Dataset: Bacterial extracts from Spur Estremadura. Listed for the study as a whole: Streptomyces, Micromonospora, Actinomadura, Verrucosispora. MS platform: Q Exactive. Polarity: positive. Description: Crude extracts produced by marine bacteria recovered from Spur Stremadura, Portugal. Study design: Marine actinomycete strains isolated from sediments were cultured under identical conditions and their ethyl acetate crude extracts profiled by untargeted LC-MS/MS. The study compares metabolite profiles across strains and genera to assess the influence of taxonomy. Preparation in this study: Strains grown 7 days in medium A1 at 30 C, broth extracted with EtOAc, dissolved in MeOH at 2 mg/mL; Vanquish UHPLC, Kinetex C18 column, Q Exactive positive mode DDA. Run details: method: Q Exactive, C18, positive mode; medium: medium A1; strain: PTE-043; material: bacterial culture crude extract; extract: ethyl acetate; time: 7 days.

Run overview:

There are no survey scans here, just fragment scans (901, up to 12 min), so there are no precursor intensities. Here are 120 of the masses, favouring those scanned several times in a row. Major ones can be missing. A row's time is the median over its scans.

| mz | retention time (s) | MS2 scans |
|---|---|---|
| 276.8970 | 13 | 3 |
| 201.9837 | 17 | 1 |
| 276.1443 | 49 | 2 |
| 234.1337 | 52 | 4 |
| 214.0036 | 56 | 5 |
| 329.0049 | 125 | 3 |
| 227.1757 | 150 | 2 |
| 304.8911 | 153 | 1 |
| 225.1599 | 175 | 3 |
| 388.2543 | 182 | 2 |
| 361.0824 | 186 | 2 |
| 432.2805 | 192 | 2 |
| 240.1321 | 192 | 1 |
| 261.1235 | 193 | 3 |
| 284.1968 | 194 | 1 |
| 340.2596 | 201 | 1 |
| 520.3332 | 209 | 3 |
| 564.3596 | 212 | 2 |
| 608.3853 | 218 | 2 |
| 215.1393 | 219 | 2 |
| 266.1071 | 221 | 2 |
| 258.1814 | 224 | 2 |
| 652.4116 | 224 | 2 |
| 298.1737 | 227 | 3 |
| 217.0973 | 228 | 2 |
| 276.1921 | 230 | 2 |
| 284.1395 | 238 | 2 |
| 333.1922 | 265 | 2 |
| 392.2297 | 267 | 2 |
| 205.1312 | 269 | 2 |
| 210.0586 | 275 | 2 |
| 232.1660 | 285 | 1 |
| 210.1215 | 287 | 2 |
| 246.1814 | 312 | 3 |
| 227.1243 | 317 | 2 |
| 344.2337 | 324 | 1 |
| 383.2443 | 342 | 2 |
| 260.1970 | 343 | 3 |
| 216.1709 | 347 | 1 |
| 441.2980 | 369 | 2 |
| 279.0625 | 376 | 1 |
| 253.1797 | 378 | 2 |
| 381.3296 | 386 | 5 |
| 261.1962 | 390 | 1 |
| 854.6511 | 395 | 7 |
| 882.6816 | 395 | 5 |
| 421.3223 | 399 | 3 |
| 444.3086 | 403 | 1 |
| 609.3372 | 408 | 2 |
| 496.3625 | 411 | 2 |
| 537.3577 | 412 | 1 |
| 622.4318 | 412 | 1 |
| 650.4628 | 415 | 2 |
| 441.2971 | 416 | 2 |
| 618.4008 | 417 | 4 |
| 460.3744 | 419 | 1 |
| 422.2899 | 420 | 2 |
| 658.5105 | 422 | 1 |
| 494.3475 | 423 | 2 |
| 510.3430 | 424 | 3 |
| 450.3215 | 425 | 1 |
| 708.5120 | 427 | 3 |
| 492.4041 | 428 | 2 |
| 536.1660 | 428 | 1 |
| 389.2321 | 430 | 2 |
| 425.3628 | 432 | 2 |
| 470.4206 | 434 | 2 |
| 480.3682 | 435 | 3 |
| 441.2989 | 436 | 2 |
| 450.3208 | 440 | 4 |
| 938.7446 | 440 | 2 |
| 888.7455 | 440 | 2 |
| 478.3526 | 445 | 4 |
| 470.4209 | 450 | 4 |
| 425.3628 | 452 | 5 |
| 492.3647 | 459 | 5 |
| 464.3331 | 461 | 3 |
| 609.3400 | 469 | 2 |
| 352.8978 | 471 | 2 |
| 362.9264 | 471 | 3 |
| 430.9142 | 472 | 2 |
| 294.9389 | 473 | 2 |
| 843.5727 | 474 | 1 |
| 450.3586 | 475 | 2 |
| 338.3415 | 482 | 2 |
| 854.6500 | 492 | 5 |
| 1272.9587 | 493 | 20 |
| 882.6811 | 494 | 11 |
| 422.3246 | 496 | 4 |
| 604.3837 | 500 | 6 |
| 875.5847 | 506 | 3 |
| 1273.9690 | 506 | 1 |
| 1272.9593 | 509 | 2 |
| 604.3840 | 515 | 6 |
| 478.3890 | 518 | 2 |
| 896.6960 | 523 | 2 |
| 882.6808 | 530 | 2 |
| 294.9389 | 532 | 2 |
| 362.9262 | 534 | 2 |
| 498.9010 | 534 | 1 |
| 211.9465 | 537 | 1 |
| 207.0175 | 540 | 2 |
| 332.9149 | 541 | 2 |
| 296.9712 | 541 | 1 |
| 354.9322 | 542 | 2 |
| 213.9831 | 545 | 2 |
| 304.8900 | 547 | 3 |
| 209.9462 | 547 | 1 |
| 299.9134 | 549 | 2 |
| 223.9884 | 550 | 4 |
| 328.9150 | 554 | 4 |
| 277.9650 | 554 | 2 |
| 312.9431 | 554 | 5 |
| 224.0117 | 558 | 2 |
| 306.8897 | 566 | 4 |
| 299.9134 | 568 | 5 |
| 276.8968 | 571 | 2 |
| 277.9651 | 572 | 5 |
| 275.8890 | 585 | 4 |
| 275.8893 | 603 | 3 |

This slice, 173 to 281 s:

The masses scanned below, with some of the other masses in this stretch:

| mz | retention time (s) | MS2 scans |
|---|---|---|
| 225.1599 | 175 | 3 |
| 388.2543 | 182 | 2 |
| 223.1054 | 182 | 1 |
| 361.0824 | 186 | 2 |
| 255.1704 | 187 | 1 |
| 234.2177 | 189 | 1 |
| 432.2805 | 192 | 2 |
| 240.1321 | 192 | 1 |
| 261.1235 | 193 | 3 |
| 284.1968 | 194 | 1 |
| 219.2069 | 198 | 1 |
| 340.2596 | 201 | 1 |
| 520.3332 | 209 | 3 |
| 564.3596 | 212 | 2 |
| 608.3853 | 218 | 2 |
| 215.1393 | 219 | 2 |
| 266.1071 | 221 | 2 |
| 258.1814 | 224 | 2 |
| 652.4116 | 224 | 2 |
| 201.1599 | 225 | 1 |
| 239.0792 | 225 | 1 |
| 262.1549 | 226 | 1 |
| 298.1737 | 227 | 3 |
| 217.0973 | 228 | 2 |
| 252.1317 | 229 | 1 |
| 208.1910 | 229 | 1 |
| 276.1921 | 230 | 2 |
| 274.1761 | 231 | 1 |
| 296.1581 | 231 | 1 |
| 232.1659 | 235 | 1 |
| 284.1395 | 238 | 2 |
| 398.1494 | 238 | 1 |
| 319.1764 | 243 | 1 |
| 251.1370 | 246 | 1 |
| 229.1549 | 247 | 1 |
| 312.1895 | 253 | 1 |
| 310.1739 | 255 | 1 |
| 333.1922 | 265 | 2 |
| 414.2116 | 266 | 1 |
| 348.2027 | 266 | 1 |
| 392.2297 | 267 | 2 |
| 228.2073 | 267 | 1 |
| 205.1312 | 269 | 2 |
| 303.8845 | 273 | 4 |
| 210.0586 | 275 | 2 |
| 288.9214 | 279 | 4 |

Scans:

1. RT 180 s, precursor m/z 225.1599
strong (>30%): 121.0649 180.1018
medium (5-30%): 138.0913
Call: Composition C12H21N2O2+; not identified further. Likely class: Phenols.
Fragment ions:
  m/z 180.1018 C10H14NO2+ loss of C2H7N
  m/z 138.0913 C8H12NO+ loss of C4H9NO
  m/z 121.0649 C8H9O+ loss of C4H12N2O

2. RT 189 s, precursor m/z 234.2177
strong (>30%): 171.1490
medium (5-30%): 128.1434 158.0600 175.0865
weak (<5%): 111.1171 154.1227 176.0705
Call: By mass alone: 128.1434 C8H18N+. Ranked ion formulas (unconfirmed): C11H28N3O2+ 0.15. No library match.

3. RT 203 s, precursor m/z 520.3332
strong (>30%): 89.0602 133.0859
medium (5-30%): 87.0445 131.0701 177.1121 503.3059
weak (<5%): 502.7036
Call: [M+NH4]+, C22H46O12, C(O)COCCOCCOCCOCCOCCOCCOCCOCCOCCOCCO, undecaethylene glycol [level 2] A positional isomer or stereoisomer could give the same spectrum.
Fragment ions:
  m/z 503.3059 C22H47O12+ loss of NH3
  m/z 177.1121 C8H17O4+
  m/z 133.0859 C6H13O3+
  m/z 131.0701 C6H11O3+
  m/z 89.0602 C4H9O2+
  m/z 87.0445 C4H7O2+

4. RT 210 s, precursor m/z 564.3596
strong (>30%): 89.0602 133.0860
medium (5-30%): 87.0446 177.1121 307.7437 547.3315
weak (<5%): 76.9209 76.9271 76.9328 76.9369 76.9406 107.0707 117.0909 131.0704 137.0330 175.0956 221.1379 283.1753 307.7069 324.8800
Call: Level 3: C24H50O13 | [M+NH4]+ | dodecaethylene glycol or isomer | OCCOCCOCCOCCOCCOCCOCCOCCOCCOCCOCCOCCO.
Fragment ions:
  m/z 547.3315 C24H51O13+ loss of NH3
  m/z 221.1379 C10H21O5+
  m/z 177.1121 C8H17O4+
  m/z 133.0860 C6H13O3+
  m/z 131.0704 C6H11O3+
  m/z 117.0909 C6H13O2+
  m/z 89.0602 C4H9O2+
  m/z 87.0446 C4H7O2+

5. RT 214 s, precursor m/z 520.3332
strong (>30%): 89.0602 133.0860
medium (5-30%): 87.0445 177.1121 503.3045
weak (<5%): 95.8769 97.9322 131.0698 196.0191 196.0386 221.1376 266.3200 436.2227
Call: Level 2: undecaethylene glycol | C22H46O12 | [M+NH4]+ | OCCOCCOCCOCCOCCOCCOCCOCCOCCOCCOCCO.
Fragment ions:
  m/z 503.3045 C22H47O12+ loss of NH3
  m/z 221.1376 C10H21O5+
  m/z 177.1121 C8H17O4+
  m/z 133.0860 C6H13O3+
  m/z 131.0698 C6H11O3+
  m/z 89.0602 C4H9O2+
  m/z 87.0445 C4H7O2+

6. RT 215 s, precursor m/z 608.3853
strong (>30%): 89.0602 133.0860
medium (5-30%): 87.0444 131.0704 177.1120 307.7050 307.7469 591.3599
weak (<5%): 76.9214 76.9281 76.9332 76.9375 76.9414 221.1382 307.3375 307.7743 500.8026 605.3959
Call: Best structure, with high confidence: HO-PEG13-OH, OCCOCCOCCOCCOCCOCCOCCOCCOCCOCCOCCOCCOCCO (C26H54O14, [M+NH4]+).
Fragment ions:
  m/z 591.3599 C26H55O14+ loss of NH3
  m/z 177.1120 C8H17O4+
  m/z 133.0860 C6H13O3+
  m/z 131.0704 C6H11O3+
  m/z 89.0602 C4H9O2+
  m/z 87.0444 C4H7O2+
Candidates for C26H54O14 [M+NH4]+, with the chance of each:
  HO-PEG13-OH, OCCOCCOCCOCCOCCOCCOCCOCCOCCOCCOCCOCCOCCO: 0.95
  none of these: 0.05

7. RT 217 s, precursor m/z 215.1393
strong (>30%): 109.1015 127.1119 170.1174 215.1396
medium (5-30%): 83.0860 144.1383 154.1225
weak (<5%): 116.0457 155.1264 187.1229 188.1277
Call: Likely formula C10H18N2O3 ([M+H]+, ion C10H19N2O3+).
Fragment ions:
  m/z 215.1396 C10H19N2O3+ precursor
  m/z 170.1174 C9H16NO2+ loss of CH3NO
  m/z 154.1225 C9H16NO+ loss of CH3NO2
  m/z 144.1383 C8H18NO+ loss of C2HNO2
  m/z 127.1119 C8H15O+ loss of C2H4N2O2
  m/z 109.1015 C8H13+ loss of C2H6N2O3
  m/z 83.0860 C6H11+ loss of C4H8N2O3

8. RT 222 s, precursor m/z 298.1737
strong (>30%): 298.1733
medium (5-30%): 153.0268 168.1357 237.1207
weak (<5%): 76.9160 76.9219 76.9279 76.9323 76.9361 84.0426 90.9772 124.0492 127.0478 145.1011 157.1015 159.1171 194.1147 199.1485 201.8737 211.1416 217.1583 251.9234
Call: Tentative composition C12H25N3NaO4+.
Fragment ions:
  m/z 298.1733 C12H25N3NaO4+ precursor
  m/z 237.1207 C10H18N2NaO3+ loss of C2H7NO
  m/z 211.1416 C9H20N2NaO2+ loss of C3H5NO2
  m/z 168.1357 C8H19NNaO+ loss of C4H6N2O3
  m/z 153.0268 C4H6N2NaO3+ loss of C8H19NO
  m/z 145.1011 C11H13+
  m/z 127.0478 C3H8N2NaO2+ loss of C9H17NO2
  m/z 84.0426 C2H7NNaO+

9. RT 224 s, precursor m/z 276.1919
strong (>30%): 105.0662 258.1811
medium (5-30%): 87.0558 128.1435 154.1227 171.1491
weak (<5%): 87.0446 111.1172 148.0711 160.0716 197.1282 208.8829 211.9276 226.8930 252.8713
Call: Tentative composition C12H26N3O4+.
Fragment ions:
  m/z 258.1811 C12H24N3O3+ loss of H2O
  m/z 171.1491 C9H19N2O+ loss of C3H7NO3
  m/z 160.0716 C5H10N3O3+ loss of C7H16O
  m/z 154.1227 C9H16NO+ loss of C3H10N2O3
  m/z 128.1435 C8H18N+ loss of C4H8N2O4
  m/z 105.0662 C3H9N2O2+ loss of C9H17NO2
  m/z 87.0558 C3H7N2O+ loss of C9H19NO3

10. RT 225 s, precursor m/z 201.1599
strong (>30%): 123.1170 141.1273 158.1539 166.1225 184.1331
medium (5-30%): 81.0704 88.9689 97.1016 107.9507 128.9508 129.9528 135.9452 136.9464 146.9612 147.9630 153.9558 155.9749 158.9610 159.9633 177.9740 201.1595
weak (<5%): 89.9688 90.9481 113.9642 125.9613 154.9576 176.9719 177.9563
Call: Likely formula C10H20N2O2 ([M+H]+, ion C10H21N2O2+).
Fragment ions:
  m/z 201.1595 C10H21N2O2+ precursor
  m/z 184.1331 C10H18NO2+ loss of NH3
  m/z 166.1225 C10H16NO+ loss of H2O + NH3
  m/z 158.1539 C9H20NO+ loss of HNCO
  m/z 141.1273 C9H17O+ loss of CH4N2O
  m/z 123.1170 C9H15+ loss of CH6N2O2
  m/z 97.1016 C7H13+ loss of C3H8N2O2
  m/z 81.0704 C6H9+ loss of C4H12N2O2
Candidates for C10H20N2O2 [M+H]+, with the chance of each:
  8-oxononylurea, CC(=O)CCCCCCCNC(N)=O: 0.26
  none of these: 0.74

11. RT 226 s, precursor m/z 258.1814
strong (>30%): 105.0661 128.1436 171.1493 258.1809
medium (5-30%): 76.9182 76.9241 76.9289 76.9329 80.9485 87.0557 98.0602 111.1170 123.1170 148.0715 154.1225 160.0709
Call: Tentative composition C12H24N3O3+. This ion alone may not settle the call.
Fragment ions:
  m/z 258.1809 C12H24N3O3+ precursor
  m/z 171.1493 C9H19N2O+ loss of C3H5NO2
  m/z 160.0709 C5H10N3O3+ loss of C7H14
  m/z 154.1225 C9H16NO+ loss of C3H8N2O2
  m/z 148.0715 C4H10N3O3+ loss of C8H14
  m/z 128.1436 C8H18N+ loss of C4H6N2O3
  m/z 123.1170 C9H15+ loss of C3H9N3O3
  m/z 111.1170 C8H15+ loss of C4H9N3O3
  m/z 105.0661 C3H9N2O2+ loss of C9H15NO
  m/z 98.0602 C5H8NO+ loss of C7H16N2O2
  m/z 87.0557 C3H7N2O+ loss of C9H17NO2

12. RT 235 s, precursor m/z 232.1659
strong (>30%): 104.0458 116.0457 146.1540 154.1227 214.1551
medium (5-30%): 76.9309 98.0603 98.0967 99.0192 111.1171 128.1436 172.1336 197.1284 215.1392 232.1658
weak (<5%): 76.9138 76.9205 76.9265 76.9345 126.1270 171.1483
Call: Likely formula C10H21N3O3 ([M+H]+, ion C10H22N3O3+).
Fragment ions:
  m/z 232.1658 C10H22N3O3+ precursor
  m/z 215.1392 C10H19N2O3+ loss of NH3
  m/z 214.1551 C10H20N3O2+ loss of H2O
  m/z 197.1284 C10H17N2O2+ loss of H2O + NH3
  m/z 172.1336 C9H18NO2+ loss of CH4N2O
  m/z 154.1227 C9H16NO+ loss of CH6N2O2
  m/z 146.1540 C8H20NO+ loss of C2H2N2O2
  m/z 128.1436 C8H18N+ loss of C2H4N2O3
  m/z 116.0457 C3H6N3O2+ loss of C7H16O
  m/z 111.1171 C8H15+ loss of C2H7N3O3
  m/z 99.0192 C3H3N2O2+
  m/z 98.0967 C6H12N+ loss of C4H10N2O3
  m/z 98.0603 C5H8NO+ loss of C5H14N2O2

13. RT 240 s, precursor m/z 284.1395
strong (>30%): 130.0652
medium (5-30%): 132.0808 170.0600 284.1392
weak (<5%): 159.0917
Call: Neutral formula C16H17N3O2 ([M+H]+); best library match cyclo(L-Trp-L-Pro), SMILES O=C1NC(Cc2c[nH]c3ccccc23)C(=O)N2CCCC12.
Fragment ions:
  m/z 284.1392 C16H18N3O2+ precursor
  m/z 170.0600 C11H8NO+ loss of C5H10N2O
  m/z 159.0917 C10H11N2+ tryptophan immonium
  m/z 132.0808 C9H10N+ loss of C7H8N2O2
  m/z 130.0652 C9H8N+ indolylmethyl (quinolinium)

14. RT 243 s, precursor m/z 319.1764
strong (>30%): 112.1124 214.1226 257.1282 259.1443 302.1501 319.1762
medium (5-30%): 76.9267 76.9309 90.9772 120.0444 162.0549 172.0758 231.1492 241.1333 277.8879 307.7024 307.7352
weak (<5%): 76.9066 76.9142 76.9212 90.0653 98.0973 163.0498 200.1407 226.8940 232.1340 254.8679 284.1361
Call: Composition C16H23N4O3+; not identified further.
Fragment ions:
  m/z 319.1762 C16H23N4O3+ precursor
  m/z 302.1501 C16H20N3O3+ loss of NH3
  m/z 259.1443 C15H19N2O2+ loss of CH4N2O
  m/z 257.1282 C15H17N2O2+ loss of CH6N2O
  m/z 241.1333 C15H17N2O+ loss of CH6N2O2
  m/z 231.1492 C14H19N2O+ loss of C2H4N2O2
  m/z 214.1226 C14H16NO+ loss of C2H7N3O2
  m/z 172.0758 C11H10NO+ loss of C5H13N3O2
  m/z 162.0549 C9H8NO2+ loss of C7H15N3O
  m/z 120.0444 C7H6NO+ loss of C9H17N3O2
  m/z 112.1124 C7H14N+

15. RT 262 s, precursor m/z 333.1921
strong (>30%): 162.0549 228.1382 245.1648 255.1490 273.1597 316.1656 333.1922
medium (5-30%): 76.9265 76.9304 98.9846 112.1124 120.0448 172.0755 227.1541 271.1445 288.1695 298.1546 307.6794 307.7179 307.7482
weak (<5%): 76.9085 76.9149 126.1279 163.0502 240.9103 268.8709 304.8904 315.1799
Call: Tentative composition C17H25N4O3+.
Fragment ions:
  m/z 333.1922 C17H25N4O3+ precursor
  m/z 316.1656 C17H22N3O3+ loss of NH3
  m/z 298.1546 C17H20N3O2+ loss of H2O + NH3
  m/z 288.1695 C16H22N3O2+ loss of CH3NO
  m/z 273.1597 C16H21N2O2+ loss of CH4N2O
  m/z 271.1445 C16H19N2O2+ loss of CH6N2O
  m/z 255.1490 C16H19N2O+ loss of CH6N2O2
  m/z 245.1648 C15H21N2O+ loss of C2H4N2O2
  m/z 228.1382 C15H18NO+ loss of C2H7N3O2
  m/z 227.1541 C15H19N2+ loss of C2H6N2O3
  m/z 172.0755 C11H10NO+ loss of C6H15N3O2
  m/z 163.0502 C8H7N2O2+ loss of C9H18N2O
  m/z 162.0549 C9H8NO2+ loss of C8H17N3O
  m/z 126.1279 C8H16N+
  m/z 120.0448 C7H6NO+
  m/z 112.1124 C7H14N+

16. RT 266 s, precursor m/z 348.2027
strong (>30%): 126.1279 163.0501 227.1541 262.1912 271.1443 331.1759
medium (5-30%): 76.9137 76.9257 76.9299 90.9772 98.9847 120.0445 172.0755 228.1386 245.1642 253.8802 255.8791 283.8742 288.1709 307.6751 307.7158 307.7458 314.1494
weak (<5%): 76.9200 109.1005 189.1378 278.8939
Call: Tentative composition C17H26N5O3+.
Fragment ions:
  m/z 331.1759 C17H23N4O3+ loss of NH3
  m/z 288.1709 C16H22N3O2+ loss of CH4N2O
  m/z 271.1443 C16H19N2O2+ loss of CH7N3O
  m/z 262.1912 C15H24N3O+ loss of C2H2N2O2
  m/z 245.1642 C15H21N2O+ loss of C2H5N3O2
  m/z 228.1386 C15H18NO+ loss of C2H8N4O2
  m/z 227.1541 C15H19N2+ loss of C2H7N3O3
  m/z 172.0755 C11H10NO+ loss of C6H16N4O2
  m/z 163.0501 C8H7N2O2+ loss of C9H19N3O
  m/z 126.1279 C8H16N+
  m/z 120.0445 C7H6NO+

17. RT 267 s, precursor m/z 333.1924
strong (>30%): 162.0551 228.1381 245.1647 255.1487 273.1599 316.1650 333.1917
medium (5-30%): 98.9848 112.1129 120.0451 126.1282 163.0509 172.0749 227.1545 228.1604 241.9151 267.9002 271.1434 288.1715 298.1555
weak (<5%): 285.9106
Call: Tentative composition C17H25N4O3+.
Fragment ions:
  m/z 333.1917 C17H25N4O3+ precursor
  m/z 316.1650 C17H22N3O3+ loss of NH3
  m/z 298.1555 C17H20N3O2+ loss of H2O + NH3
  m/z 288.1715 C16H22N3O2+ loss of CH3NO
  m/z 273.1599 C16H21N2O2+ loss of CH4N2O
  m/z 271.1434 C16H19N2O2+ loss of CH6N2O
  m/z 255.1487 C16H19N2O+ loss of CH6N2O2
  m/z 245.1647 C15H21N2O+ loss of C2H4N2O2
  m/z 228.1604 C12H22NO3+ loss of C5H3N3
  m/z 228.1381 C15H18NO+ loss of C2H7N3O2
  m/z 227.1545 C15H19N2+ loss of C2H6N2O3
  m/z 172.0749 C9H8N4+•
  m/z 163.0509 C8H7N2O2+ loss of C9H18N2O
  m/z 162.0551 C9H8NO2+ loss of C8H17N3O
  m/z 126.1282 C8H16N+
  m/z 120.0451 C7H6NO+
  m/z 112.1129 C7H14N+

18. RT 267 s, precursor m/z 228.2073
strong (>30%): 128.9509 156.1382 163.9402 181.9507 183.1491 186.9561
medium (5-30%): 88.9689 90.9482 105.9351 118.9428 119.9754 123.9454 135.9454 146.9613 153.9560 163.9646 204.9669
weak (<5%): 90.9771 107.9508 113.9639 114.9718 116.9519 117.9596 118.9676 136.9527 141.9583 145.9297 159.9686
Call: Likely inorganic or metal-containing ion.

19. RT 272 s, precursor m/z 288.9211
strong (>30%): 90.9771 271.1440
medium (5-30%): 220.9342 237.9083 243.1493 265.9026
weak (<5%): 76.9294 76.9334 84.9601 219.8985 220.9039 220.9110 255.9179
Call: Likely inorganic or metal-containing ion.

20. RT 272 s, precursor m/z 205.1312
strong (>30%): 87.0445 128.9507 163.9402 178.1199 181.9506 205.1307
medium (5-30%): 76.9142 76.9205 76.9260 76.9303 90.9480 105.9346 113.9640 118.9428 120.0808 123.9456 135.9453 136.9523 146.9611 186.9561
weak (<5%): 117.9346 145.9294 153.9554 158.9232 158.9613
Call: Likely inorganic or metal-containing ion. This scan alone may not settle the call.

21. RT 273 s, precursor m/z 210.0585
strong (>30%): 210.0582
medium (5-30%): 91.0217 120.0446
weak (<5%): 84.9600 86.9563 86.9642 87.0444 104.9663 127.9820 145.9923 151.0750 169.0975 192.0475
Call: Tentatively Aerugine, OCC1CSC(c2ccccc2O)=N1 (C10H11NO2S, [M+H]+).
Fragment ions:
  m/z 210.0582 C10H12NO2S+ precursor
  m/z 192.0475 C10H10NOS+ loss of H2O
  m/z 151.0750 C9H11O2+ loss of CHNS
  m/z 120.0446 C7H6NO+ loss of C3H6OS
  m/z 91.0217 C3H7OS+ loss of C7H5NO
Candidates for C10H11NO2S [M+H]+, with the chance of each:
  Aerugine, OCC1CSC(c2ccccc2O)=N1: 0.60
  none of these: 0.40

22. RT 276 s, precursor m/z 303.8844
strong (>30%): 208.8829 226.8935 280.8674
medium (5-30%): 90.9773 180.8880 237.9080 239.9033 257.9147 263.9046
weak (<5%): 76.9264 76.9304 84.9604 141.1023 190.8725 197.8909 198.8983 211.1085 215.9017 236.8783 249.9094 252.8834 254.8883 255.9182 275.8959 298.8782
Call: Likely inorganic or metal-containing ion.

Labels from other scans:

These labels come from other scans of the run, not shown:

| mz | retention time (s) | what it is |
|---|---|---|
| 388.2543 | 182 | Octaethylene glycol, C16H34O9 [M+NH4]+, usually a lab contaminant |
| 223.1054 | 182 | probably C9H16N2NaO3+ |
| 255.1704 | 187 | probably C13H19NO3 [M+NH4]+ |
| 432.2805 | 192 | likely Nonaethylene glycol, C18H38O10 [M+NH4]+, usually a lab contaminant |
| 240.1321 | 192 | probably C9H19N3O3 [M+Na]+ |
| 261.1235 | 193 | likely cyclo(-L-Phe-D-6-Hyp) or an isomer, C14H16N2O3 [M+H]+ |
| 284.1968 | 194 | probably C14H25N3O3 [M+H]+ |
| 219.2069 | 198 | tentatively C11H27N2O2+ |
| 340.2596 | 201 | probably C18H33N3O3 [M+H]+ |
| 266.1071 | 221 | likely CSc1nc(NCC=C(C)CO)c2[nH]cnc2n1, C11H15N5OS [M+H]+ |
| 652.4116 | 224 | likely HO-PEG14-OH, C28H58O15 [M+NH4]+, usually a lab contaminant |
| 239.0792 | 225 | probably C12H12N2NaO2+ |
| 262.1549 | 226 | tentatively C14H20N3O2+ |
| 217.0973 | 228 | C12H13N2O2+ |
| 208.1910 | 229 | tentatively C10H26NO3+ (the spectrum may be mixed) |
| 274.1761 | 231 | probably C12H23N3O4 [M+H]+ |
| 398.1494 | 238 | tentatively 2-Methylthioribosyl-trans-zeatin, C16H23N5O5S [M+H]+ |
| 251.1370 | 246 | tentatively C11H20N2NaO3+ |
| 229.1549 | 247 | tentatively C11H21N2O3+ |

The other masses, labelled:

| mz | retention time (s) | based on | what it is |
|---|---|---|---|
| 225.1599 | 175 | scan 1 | C12H21N2O2+ |
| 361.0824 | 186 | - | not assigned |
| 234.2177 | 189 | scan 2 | not assigned |
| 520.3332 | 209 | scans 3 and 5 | putatively undecaethylene glycol, C22H46O12 [M+NH4]+, usually a lab contaminant |
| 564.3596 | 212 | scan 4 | tentatively dodecaethylene glycol or an isomer, C24H50O13 [M+NH4]+, usually a lab contaminant |
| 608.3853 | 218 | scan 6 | HO-PEG13-OH, C26H54O14 [M+NH4]+, usually a lab contaminant |
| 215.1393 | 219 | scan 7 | probably C10H18N2O3 [M+H]+ |
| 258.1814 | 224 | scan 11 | tentatively C12H24N3O3+ |
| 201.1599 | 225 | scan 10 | probably C10H20N2O2 [M+H]+ |
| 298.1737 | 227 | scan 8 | tentatively C12H25N3NaO4+ |
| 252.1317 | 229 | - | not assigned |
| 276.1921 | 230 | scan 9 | tentatively C12H26N3O4+ |
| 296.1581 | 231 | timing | probably [M+Na]+ of the molecule that gives 274.1761 (C12H23N3O4) |
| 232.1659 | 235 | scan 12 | probably C10H21N3O3 [M+H]+ |
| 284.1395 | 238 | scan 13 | putatively cyclo(L-Trp-L-Pro), C16H17N3O2 [M+H]+ |
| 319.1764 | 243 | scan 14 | C16H23N4O3+ |
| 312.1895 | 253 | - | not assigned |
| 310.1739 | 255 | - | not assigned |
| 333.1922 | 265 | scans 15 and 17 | tentatively C17H25N4O3+ |
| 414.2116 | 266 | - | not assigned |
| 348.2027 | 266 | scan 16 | tentatively C17H26N5O3+ |
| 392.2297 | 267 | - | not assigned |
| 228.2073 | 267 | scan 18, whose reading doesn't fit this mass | not assigned |
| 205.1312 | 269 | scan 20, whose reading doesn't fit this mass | not assigned |
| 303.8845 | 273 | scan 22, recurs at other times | probably an inorganic or metal-containing ion (perhaps background, or a peak's tail) |
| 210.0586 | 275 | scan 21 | tentatively Aerugine, C10H11NO2S [M+H]+ |
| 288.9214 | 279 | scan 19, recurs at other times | probably an inorganic or metal-containing ion (perhaps background, or a peak's tail) |

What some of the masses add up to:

- At 231 s, 2 masses probably come from one molecule, C12H23N3O4: 274.1761 [M+H]+ and 296.1581 [M+Na]+.